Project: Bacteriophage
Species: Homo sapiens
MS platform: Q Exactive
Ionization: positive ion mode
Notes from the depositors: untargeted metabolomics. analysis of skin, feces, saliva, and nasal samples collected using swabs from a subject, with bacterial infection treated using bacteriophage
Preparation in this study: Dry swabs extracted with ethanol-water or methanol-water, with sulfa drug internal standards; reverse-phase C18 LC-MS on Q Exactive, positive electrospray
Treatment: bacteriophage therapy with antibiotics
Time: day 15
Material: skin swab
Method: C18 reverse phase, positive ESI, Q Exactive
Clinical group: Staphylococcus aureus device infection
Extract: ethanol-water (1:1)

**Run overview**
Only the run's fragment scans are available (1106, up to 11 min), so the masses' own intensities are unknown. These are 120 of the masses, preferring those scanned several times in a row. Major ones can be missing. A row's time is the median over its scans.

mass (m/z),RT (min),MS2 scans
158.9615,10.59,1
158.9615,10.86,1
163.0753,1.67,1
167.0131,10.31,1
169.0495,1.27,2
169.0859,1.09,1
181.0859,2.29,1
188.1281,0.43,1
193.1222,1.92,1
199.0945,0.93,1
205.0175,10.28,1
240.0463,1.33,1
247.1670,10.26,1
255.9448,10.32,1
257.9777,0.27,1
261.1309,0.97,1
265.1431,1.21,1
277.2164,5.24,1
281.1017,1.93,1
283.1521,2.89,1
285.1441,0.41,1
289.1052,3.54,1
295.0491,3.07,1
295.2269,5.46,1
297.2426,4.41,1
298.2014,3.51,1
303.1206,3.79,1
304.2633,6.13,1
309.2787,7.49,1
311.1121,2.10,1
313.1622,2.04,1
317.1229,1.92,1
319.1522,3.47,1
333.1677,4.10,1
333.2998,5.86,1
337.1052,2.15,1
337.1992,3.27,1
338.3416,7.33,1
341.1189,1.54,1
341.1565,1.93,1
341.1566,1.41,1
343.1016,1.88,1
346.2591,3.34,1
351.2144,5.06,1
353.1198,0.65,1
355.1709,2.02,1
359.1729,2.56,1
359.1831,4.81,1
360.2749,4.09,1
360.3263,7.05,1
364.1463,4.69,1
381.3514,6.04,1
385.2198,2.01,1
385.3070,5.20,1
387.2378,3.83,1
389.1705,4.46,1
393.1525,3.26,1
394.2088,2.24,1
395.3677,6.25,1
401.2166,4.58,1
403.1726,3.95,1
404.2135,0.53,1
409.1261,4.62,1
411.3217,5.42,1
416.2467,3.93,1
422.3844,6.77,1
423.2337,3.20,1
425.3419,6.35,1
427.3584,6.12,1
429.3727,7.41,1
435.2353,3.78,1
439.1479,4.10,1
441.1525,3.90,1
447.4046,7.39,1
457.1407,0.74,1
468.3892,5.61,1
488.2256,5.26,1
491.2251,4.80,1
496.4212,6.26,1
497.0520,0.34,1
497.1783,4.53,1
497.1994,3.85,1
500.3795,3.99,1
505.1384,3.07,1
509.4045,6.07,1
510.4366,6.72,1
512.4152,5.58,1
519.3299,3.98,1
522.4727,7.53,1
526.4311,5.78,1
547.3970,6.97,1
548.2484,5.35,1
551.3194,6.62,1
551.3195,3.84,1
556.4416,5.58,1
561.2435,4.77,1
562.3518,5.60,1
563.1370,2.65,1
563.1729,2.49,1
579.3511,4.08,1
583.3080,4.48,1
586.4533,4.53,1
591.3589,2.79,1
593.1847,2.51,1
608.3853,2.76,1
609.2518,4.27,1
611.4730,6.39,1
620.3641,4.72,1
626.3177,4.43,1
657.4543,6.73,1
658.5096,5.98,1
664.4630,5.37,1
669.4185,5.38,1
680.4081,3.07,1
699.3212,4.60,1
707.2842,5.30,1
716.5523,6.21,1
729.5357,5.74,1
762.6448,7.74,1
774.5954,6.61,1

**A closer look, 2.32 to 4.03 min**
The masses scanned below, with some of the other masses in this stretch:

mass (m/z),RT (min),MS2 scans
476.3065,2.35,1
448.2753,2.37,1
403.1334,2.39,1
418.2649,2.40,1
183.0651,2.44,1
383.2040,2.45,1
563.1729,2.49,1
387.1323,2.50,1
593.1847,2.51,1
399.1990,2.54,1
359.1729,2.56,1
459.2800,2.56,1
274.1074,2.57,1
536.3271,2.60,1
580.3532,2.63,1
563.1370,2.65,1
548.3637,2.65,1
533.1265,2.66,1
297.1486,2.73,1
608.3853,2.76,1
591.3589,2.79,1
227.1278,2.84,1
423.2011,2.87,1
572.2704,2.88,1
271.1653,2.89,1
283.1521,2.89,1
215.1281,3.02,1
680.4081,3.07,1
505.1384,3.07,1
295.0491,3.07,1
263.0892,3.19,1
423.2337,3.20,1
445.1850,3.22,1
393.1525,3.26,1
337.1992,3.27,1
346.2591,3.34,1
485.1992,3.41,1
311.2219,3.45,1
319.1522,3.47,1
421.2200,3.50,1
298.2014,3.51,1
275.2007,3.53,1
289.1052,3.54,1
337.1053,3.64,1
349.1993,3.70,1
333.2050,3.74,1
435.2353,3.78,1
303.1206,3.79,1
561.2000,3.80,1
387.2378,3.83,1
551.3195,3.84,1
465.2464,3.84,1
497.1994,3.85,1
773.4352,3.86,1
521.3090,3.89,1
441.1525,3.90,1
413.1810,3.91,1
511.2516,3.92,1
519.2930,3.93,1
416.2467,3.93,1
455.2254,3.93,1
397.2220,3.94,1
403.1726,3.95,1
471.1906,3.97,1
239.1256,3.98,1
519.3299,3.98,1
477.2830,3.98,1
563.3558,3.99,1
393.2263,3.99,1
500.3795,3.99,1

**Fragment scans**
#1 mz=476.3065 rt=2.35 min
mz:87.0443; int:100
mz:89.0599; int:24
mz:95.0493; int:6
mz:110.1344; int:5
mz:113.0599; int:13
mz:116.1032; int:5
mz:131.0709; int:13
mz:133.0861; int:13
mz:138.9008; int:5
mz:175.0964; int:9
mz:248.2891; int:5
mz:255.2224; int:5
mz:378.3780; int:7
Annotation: [M+NH4]+ of C20H42O11, probably decaethylene glycol, OCCOCCOCCOCCOCCOCCOCCOCCOCCOCCO.
Possible structures for C20H42O11 [M+NH4]+ (probability): 0.71 decaethylene glycol, OCCOCCOCCOCCOCCOCCOCCOCCOCCOCCO; 0.03 COC(COCCOCCOCCOCCOCCOCCOCCOCCO)OC; 0.26 other
Peaks: 87.0443 C4H7O2+; 89.0599 C4H9O2+ (*CCOCCO); 95.0493 C6H7O+; 113.0599 C6H9O2+; 131.0709 C6H11O3+; 133.0861 C6H13O3+ (*CCOCCOCCO); 175.0964 C8H15O4+

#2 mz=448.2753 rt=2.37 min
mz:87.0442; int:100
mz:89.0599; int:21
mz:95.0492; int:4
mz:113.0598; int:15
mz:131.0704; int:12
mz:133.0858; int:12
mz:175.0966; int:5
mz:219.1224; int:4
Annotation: Ion formula probably C18H42NO11+.
Peaks: 87.0442 C4H7O2+; 89.0599 C4H9O2+; 95.0492 C6H7O+; 113.0598 C6H9O2+; 131.0704 C6H11O3+; 133.0858 C6H13O3+; 175.0966 C8H15O4+; 219.1224 C10H19O5+

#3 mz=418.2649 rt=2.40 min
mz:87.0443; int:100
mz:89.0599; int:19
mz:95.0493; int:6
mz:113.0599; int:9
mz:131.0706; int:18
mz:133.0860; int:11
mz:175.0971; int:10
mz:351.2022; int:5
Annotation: Tentatively COC(O)COCCOCCOCCOCCOCCOCCOCCO or a related isomer (C17H36O10, [M+NH4]+).
Possible structures for C17H36O10 [M+NH4]+ (probability): 0.17 COC(O)COCCOCCOCCOCCOCCOCCOCCO; 0.83 other
Peaks: 87.0443 C4H7O2+; 89.0599 C4H9O2+; 95.0493 C6H7O+; 113.0599 C6H9O2+; 131.0706 C6H11O3+; 133.0860 C6H13O3+; 175.0971 C8H15O4+; 351.2022 C16H31O8+

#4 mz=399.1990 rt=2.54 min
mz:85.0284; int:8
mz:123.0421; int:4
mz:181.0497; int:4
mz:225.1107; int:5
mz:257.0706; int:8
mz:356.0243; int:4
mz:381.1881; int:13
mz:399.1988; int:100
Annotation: Ion formula C18H32NaO8+; adduct and structure open.
Peaks: 85.0284 C4H5O2+; 123.0421 C5H8NaO2+; 181.0497 C9H9O4+; 225.1107 C10H18NaO4+; 381.1881 C18H30NaO7+; 399.1988 precursor

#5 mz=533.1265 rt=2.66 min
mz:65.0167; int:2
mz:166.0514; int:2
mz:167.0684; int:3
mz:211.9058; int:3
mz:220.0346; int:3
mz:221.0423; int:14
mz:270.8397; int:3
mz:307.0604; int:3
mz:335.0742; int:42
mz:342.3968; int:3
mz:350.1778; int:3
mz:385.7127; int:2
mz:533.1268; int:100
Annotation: Ion formula C23H26NaO13+; adduct and structure open.
Possible structures for C23H26O13 [M+Na]+ (probability): 0.07 COc1cc(C(=O)O)ccc1OC1OC(COC(=O)c2cc(OC)c(O)c(OC)c2)C(O)C(O)C1O; 0.04 COc1cc(C(=O)OCC2OC(Oc3cccc(C(=O)O)c3OC)C(O)C(O)C2O)cc(OC)c1O; 0.89 other
Peaks: 167.0684 C7H12NaO3+; 221.0423 C9H10NaO5+; 335.0742 C14H16NaO8+; 533.1268 precursor

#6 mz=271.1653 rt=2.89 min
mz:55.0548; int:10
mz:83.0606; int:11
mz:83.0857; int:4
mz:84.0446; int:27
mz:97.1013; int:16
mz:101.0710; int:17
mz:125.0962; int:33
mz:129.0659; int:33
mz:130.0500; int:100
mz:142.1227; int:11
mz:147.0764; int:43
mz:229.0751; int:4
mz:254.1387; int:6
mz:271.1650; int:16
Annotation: Likely formula C13H22N2O4 ([M+H]+, ion C13H23N2O4+).
Peaks: 55.0548 C4H7+; 83.0606 C4H7N2+; 83.0857 C6H11+; 84.0446 C4H6NO+; 97.1013 C7H13+; 101.0710 C4H9N2O+; 125.0962 C8H13O+; 129.0659 C5H9N2O2+; 130.0500 C5H8NO3+; 142.1227 C8H16NO+; 147.0764 C5H11N2O3+; 254.1387 C13H20NO4+; 271.1650 precursor

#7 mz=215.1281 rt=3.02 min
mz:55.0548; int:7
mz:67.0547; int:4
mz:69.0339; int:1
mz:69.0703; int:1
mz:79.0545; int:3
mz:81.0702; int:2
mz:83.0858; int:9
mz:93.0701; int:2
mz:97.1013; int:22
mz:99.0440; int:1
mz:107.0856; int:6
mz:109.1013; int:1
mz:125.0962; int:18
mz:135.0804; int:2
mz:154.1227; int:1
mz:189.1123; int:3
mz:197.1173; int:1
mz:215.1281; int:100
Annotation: Ion formula C11H19O4+; adduct and structure open.
Peaks: 55.0548 C4H7+; 67.0547 C5H7+; 69.0339 C4H5O+; 69.0703 C5H9+; 79.0545 C6H7+; 81.0702 C6H9+; 83.0858 C6H11+; 93.0701 C7H9+; 97.1013 C7H13+; 99.0440 C5H7O2+; 107.0856 C8H11+; 109.1013 C8H13+; 125.0962 C8H13O+; 135.0804 C9H11O+; 189.1123 C9H17O4+; 197.1173 C11H17O3+; 215.1281 precursor

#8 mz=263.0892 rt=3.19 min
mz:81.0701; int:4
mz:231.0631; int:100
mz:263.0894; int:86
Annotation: Likely formula C12H16O5 ([M+Na]+, ion C12H16NaO5+).
Peaks: 81.0701 C6H9+; 231.0631 C11H12NaO4+; 263.0894 precursor

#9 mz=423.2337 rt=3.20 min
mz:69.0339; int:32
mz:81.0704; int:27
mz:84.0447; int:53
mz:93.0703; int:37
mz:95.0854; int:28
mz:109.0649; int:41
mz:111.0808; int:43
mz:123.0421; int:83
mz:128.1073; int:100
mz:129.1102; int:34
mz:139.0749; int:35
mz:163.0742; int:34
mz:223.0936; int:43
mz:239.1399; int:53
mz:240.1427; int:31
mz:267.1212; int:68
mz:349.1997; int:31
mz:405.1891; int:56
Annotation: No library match. No formula scored well. Low-mass fragments fit 128.1073 C7H14NO+, 111.0808 C7H11O+, 109.0649 C7H9O+, 95.0854 C7H11+, 93.0703 C7H9+, 84.0447 C4H6NO+, 81.0704 C6H9+, 69.0339 C4H5O+. Possible markers: 84.0447 (glutamate or glutamine fragment).

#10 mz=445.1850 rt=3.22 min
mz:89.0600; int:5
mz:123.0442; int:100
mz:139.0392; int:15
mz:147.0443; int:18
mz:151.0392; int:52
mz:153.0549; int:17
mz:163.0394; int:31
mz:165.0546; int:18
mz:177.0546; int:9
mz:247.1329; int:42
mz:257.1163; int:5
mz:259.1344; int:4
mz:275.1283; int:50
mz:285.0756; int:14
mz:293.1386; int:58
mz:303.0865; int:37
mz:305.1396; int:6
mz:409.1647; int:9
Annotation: Likely formula C24H28O8 ([M+H]+, ion C24H29O8+).
Peaks: 89.0600 C4H9O2+; 123.0442 C7H7O2+; 139.0392 C7H7O3+; 147.0443 C9H7O2+; 151.0392 C8H7O3+; 153.0549 C8H9O3+; 163.0394 C9H7O3+; 165.0546 C9H9O3+; 177.0546 C10H9O3+; 247.1329 C15H19O3+; 275.1283 C16H19O4+; 285.0756 C16H13O5+; 293.1386 C16H21O5+; 303.0865 C16H15O6+; 305.1396 C17H21O5+; 409.1647 C24H25O6+

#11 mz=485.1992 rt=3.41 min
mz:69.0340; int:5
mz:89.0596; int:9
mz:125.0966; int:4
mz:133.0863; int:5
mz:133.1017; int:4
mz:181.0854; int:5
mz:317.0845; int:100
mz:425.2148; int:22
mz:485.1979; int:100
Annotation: Likely formula C21H34O11 ([M+Na]+, ion C21H34NaO11+).
Peaks: 69.0340 C4H5O+; 89.0596 C4H9O2+; 125.0966 C8H13O+; 133.0863 C6H13O3+; 133.1017 C10H13+; 181.0854 C10H13O3+; 317.0845 C11H18NaO9+; 485.1979 precursor

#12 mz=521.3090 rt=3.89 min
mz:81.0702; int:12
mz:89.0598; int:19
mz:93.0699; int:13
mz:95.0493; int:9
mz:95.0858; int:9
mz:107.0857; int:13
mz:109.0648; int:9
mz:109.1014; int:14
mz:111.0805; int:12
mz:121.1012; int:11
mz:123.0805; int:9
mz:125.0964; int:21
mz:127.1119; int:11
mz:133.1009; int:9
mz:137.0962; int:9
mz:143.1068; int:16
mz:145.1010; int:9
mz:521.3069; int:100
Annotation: [M+K]+ of C24H50O9; best candidate, uncertain: PPG (8), CC(O)COC(C)COC(C)COC(C)COC(C)COC(C)COC(C)COC(C)CO. This ion alone may not settle the call.
Peaks: 81.0702 C6H9+; 89.0598 C4H9O2+; 93.0699 C7H9+; 95.0493 C6H7O+; 95.0858 C7H11+; 107.0857 C8H11+; 109.0648 C7H9O+; 109.1014 C8H13+; 111.0805 C7H11O+; 121.1012 C9H13+; 123.0805 C8H11O+; 125.0964 C8H13O+; 127.1119 C8H15O+; 133.1009 C10H13+; 137.0962 C9H13O+; 143.1068 C8H15O2+; 145.1010 C11H13+; 521.3069 precursor

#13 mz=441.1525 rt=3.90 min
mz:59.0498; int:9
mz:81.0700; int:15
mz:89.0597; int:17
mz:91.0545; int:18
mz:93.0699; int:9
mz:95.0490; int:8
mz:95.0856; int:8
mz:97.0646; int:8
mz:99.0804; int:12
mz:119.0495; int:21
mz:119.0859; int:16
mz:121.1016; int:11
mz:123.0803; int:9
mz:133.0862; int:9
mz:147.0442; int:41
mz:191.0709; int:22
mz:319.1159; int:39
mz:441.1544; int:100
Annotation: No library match. No formula scored well. Low-mass fragments fit 133.0862 C6H13O3+, 123.0803 C8H11O+, 121.1016 C9H13+, 119.0859 C9H11+, 99.0804 C6H11O+, 97.0646 C6H9O+, 95.0856 C7H11+, 95.0490 C6H7O+, 93.0699 C7H9+, 91.0545 C7H7+, 89.0597 C4H9O2+, 81.0700 C6H9+. Possible markers: 133.0862 (polyethylene glycol unit), 91.0545 (benzyl or tropylium), 89.0597 (polyethylene glycol unit).

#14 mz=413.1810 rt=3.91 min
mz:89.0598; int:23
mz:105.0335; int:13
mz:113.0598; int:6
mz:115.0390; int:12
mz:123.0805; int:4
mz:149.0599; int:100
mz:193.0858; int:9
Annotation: Likely formula C20H28O9 ([M+H]+, ion C20H29O9+). Likely class: Benzene and substituted derivatives.
Peaks: 89.0598 C4H9O2+; 105.0335 C7H5O+; 113.0598 C6H9O2+; 115.0390 C5H7O3+; 123.0805 C8H11O+; 149.0599 C9H9O2+; 193.0858 C11H13O3+

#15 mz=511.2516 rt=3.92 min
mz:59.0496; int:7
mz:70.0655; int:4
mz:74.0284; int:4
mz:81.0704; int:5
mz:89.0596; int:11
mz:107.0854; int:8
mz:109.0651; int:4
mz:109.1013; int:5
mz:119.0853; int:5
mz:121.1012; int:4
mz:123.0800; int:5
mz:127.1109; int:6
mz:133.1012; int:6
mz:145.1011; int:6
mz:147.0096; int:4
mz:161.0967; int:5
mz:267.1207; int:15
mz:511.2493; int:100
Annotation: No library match. No formula scored well. Low-mass fragments fit 145.1011 C11H13+, 133.1012 C10H13+, 121.1012 C9H13+, 119.0853 C9H11+, 109.1013 C8H13+, 109.0651 C7H9O+, 107.0854 C8H11+, 89.0596 C4H9O2+, 81.0704 C6H9+, 70.0655 C4H8N+, 59.0496 C3H7O+. Possible markers: 89.0596 (polyethylene glycol unit), 70.0655 (proline immonium).

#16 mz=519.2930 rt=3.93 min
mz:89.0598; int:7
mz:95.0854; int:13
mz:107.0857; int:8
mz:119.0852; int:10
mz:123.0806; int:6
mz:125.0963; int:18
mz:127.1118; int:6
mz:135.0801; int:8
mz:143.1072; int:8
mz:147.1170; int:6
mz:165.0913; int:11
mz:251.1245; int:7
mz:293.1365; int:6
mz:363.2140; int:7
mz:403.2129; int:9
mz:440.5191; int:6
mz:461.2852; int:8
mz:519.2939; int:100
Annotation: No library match. No formula scored well. Low-mass fragments fit 165.0913 C10H13O2+, 147.1170 C11H15+, 143.1072 C8H15O2+, 135.0801 C9H11O+, 127.1118 C8H15O+, 125.0963 C8H13O+, 123.0806 C8H11O+, 119.0852 C9H11+, 107.0857 C8H11+, 95.0854 C7H11+, 89.0598 C4H9O2+. Possible markers: 89.0598 (polyethylene glycol unit).

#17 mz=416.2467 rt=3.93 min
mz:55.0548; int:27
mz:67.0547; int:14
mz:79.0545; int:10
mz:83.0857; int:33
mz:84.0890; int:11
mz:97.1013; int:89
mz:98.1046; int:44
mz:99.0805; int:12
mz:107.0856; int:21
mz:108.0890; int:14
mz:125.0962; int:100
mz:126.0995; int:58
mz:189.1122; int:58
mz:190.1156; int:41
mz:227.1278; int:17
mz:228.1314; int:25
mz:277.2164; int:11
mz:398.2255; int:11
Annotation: Ion formula probably C21H38NO5S+. This scan alone may not settle the call.
Peaks: 55.0548 C4H7+; 67.0547 C5H7+; 79.0545 C6H7+; 83.0857 C6H11+; 97.1013 C7H13+; 99.0805 C6H11O+; 107.0856 C8H11+; 125.0962 C8H13O+; 189.1122 C9H17O4+; 227.1278 C12H19O4+; 277.2164 C18H29O2+

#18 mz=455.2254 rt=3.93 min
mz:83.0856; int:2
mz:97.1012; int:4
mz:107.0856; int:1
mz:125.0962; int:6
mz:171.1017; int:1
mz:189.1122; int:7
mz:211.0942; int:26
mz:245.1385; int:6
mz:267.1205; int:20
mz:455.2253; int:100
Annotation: Ion formula probably C21H36NaO9+.
Peaks: 83.0856 C6H11+; 97.1012 C7H13+; 107.0856 C8H11+; 125.0962 C8H13O+; 171.1017 C9H15O3+; 189.1122 C9H17O4+; 211.0942 C9H16NaO4+; 245.1385 C12H21O5+; 267.1205 C12H20NaO5+; 455.2253 precursor

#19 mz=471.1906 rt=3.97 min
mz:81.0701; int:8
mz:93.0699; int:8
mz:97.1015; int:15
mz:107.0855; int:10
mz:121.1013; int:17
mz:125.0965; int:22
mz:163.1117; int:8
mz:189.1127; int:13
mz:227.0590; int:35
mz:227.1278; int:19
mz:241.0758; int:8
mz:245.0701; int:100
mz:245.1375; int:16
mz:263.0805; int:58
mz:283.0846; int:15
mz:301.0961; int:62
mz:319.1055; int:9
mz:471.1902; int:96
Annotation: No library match. Tentative formulas, best first: C20H31N4O7S+, score 0.23. Low-mass fragments fit 163.1117 C11H15O+, 125.0965 C8H13O+, 121.1013 C9H13+, 107.0855 C8H11+, 97.1015 C7H13+, 93.0699 C7H9+, 81.0701 C6H9+.

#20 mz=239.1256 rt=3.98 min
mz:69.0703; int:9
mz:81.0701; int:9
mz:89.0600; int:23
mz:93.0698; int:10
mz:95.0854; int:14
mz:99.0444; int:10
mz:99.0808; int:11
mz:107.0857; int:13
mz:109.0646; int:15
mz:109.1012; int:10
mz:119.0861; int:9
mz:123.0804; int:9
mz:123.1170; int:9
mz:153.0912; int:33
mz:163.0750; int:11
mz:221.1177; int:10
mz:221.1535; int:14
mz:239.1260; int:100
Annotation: Ion formula probably C11H20NaO4+. This spectrum alone may not be enough to confirm it.
Peaks: 69.0703 C5H9+; 81.0701 C6H9+; 89.0600 C4H9O2+; 93.0698 C7H9+; 95.0854 C7H11+; 99.0444 C5H7O2+; 99.0808 C6H11O+; 107.0857 C8H11+; 109.0646 C7H9O+; 109.1012 C8H13+; 119.0861 C9H11+; 123.0804 C8H11O+; 123.1170 C9H15+; 153.0912 C9H13O2+; 239.1260 precursor

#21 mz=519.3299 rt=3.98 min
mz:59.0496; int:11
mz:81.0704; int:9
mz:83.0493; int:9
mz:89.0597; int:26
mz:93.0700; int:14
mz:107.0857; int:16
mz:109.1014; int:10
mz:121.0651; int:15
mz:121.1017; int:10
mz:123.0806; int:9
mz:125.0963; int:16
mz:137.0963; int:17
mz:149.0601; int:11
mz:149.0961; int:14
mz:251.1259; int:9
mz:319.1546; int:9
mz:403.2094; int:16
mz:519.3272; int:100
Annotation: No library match. Tentative formulas, best first: C28H48NaO7+, score 0.11. Low-mass fragments fit 149.0961 C10H13O+, 137.0963 C9H13O+, 125.0963 C8H13O+, 123.0806 C8H11O+, 121.1017 C9H13+, 121.0651 C8H9O+, 109.1014 C8H13+, 107.0857 C8H11+, 93.0700 C7H9+, 89.0597 C4H9O2+, 83.0493 C5H7O+, 81.0704 C6H9+, 59.0496 C3H7O+. Possible markers: 89.0597 (polyethylene glycol unit).

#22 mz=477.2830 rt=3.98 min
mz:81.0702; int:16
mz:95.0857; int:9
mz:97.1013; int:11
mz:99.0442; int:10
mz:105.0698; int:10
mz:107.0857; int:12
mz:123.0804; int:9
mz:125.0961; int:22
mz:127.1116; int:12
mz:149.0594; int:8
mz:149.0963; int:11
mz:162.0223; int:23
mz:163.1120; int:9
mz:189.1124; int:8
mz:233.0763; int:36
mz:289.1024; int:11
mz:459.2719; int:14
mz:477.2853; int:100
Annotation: Ion formula probably C25H42NaO7+. This scan alone may not settle the call.
Peaks: 81.0702 C6H9+; 95.0857 C7H11+; 97.1013 C7H13+; 99.0442 C5H7O2+; 105.0698 C8H9+; 107.0857 C8H11+; 123.0804 C8H11O+; 125.0961 C8H13O+; 127.1116 C8H15O+; 149.0594 C9H9O2+; 149.0963 C10H13O+; 163.1120 C11H15O+; 189.1124 C9H17O4+; 459.2719 C25H40NaO6+; 477.2853 precursor

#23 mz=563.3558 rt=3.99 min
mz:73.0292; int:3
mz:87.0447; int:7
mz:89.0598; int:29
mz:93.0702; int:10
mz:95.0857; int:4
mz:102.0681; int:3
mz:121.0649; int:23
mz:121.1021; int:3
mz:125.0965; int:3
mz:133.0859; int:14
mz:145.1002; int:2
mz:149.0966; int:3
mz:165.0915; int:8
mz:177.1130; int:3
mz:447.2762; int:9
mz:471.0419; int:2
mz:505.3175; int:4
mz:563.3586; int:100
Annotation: Ion formula probably C30H52NaO8+. This scan alone may not settle the call.
Peaks: 73.0292 C3H5O2+; 87.0447 C4H7O2+; 93.0702 C7H9+; 95.0857 C7H11+; 121.0649 C8H9O+; 121.1021 C9H13+; 125.0965 C8H13O+; 149.0966 C10H13O+; 165.0915 C10H13O2+; 563.3586 precursor

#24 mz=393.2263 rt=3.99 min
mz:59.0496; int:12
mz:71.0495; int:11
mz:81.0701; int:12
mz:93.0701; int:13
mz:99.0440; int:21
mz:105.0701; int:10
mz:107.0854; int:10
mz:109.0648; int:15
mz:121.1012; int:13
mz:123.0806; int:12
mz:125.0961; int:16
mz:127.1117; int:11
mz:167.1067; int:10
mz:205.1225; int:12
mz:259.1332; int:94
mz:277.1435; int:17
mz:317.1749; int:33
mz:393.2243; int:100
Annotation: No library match. Tentative formulas, best first: C22H33O6+, score 0.88. Under C22H33O6+: assigned product ions: 317.1749 C19H25O4+, 277.1435 C16H21O4+, 259.1332 C16H19O3+, 205.1225 C13H17O2+, 167.1067 C10H15O2+, 127.1117 C8H15O+, 125.0961 C8H13O+, 123.0806 C8H11O+, 121.1012 C9H13+, 109.0648 C7H9O+, 107.0854 C8H11+, 105.0701 C8H9+, 99.0440 C5H7O2+, 93.0701 C7H9+, 81.0701 C6H9+, 71.0495 C4H7O+, 59.0496 C3H7O+.

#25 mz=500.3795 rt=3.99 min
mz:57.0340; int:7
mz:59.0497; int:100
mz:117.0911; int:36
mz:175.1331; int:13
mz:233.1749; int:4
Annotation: [M+NH4]+ of C24H50O9, probably PPG (8), CC(O)COC(C)COC(C)COC(C)COC(C)COC(C)COC(C)COC(C)CO. Likely class: Organooxygen compounds.
Possible structures for C24H50O9 [M+NH4]+ (probability): 0.72 PPG (8), CC(O)COC(C)COC(C)COC(C)COC(C)COC(C)COC(C)COC(C)CO; 0.06 CC(O)COC(C)COC(C)COC(C)COCC(C)OCC(C)OCC(C)OCC(C)O; 0.22 other
Peaks: 57.0340 C3H5O+; 59.0497 C3H7O+; 117.0911 C6H13O2+; 175.1331 C9H19O3+; 233.1749 C12H25O4+

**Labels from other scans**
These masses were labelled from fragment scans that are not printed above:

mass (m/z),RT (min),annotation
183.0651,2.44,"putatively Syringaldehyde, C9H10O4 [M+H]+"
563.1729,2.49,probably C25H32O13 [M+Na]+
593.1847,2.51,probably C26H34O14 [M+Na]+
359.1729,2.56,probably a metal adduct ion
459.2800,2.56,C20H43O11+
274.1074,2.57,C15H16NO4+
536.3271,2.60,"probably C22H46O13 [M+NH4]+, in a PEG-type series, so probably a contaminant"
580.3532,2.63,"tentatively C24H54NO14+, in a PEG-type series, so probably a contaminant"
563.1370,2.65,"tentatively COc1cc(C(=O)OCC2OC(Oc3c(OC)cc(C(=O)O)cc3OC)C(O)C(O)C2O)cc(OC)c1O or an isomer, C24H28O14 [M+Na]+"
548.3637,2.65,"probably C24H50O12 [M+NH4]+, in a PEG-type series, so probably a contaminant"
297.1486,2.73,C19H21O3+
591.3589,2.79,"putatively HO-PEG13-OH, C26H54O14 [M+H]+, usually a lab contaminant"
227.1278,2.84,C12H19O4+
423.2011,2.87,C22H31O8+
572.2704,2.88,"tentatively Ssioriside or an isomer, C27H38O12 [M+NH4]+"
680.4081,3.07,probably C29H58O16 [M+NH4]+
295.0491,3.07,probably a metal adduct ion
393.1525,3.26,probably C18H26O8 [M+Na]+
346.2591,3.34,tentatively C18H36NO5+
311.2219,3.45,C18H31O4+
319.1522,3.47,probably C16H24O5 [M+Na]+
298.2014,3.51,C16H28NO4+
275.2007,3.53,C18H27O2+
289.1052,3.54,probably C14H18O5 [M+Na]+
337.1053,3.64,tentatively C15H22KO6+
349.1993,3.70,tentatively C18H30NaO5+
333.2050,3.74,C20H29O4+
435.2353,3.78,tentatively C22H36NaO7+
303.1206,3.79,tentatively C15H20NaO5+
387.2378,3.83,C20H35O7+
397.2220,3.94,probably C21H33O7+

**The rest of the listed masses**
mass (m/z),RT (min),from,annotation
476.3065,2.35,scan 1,"likely decaethylene glycol, C20H42O11 [M+NH4]+, usually a lab contaminant"
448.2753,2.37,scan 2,"tentatively C18H42NO11+, in a PEG-type series, so probably a contaminant"
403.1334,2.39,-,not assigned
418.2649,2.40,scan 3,"tentatively COC(O)COCCOCCOCCOCCOCCOCCOCCO or an isomer, C17H36O10 [M+NH4]+, usually a lab contaminant"
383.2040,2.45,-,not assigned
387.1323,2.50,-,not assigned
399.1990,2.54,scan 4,C18H32NaO8+
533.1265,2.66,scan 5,C23H26NaO13+
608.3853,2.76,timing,"probably [M+NH4]+ of the molecule that gives 591.3589 (putatively HO-PEG13-OH), usually a lab contaminant"
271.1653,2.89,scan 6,probably C13H22N2O4 [M+H]+
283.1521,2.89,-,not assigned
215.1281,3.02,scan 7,C11H19O4+
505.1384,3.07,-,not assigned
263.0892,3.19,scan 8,probably C12H16O5 [M+Na]+
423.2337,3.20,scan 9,not assigned
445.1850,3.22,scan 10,probably C24H28O8 [M+H]+
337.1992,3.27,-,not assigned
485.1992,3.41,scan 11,probably C21H34O11 [M+Na]+
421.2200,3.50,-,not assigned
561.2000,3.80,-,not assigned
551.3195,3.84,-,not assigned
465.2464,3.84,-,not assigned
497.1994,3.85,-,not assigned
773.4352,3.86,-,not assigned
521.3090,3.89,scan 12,"tentatively PPG (8), C24H50O9 [M+K]+, usually a lab contaminant"
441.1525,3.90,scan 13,not assigned
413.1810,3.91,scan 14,probably C20H28O9 [M+H]+
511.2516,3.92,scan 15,not assigned
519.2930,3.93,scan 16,not assigned
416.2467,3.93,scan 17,tentatively C21H38NO5S+
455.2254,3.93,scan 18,tentatively C21H36NaO9+
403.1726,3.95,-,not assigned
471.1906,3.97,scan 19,not assigned
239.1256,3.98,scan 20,tentatively C11H20NaO4+
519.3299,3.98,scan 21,not assigned
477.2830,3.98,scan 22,tentatively C25H42NaO7+
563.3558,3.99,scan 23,tentatively C30H52NaO8+
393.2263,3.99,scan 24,not assigned
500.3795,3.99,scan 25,"likely PPG (8), C24H50O9 [M+NH4]+, usually a lab contaminant"

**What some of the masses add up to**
- At 2.79 min, 2 masses probably come from one molecule, putatively HO-PEG13-OH (C26H54O14), usually a lab contaminant: 591.3589 [M+H]+ and 608.3853 [M+NH4]+.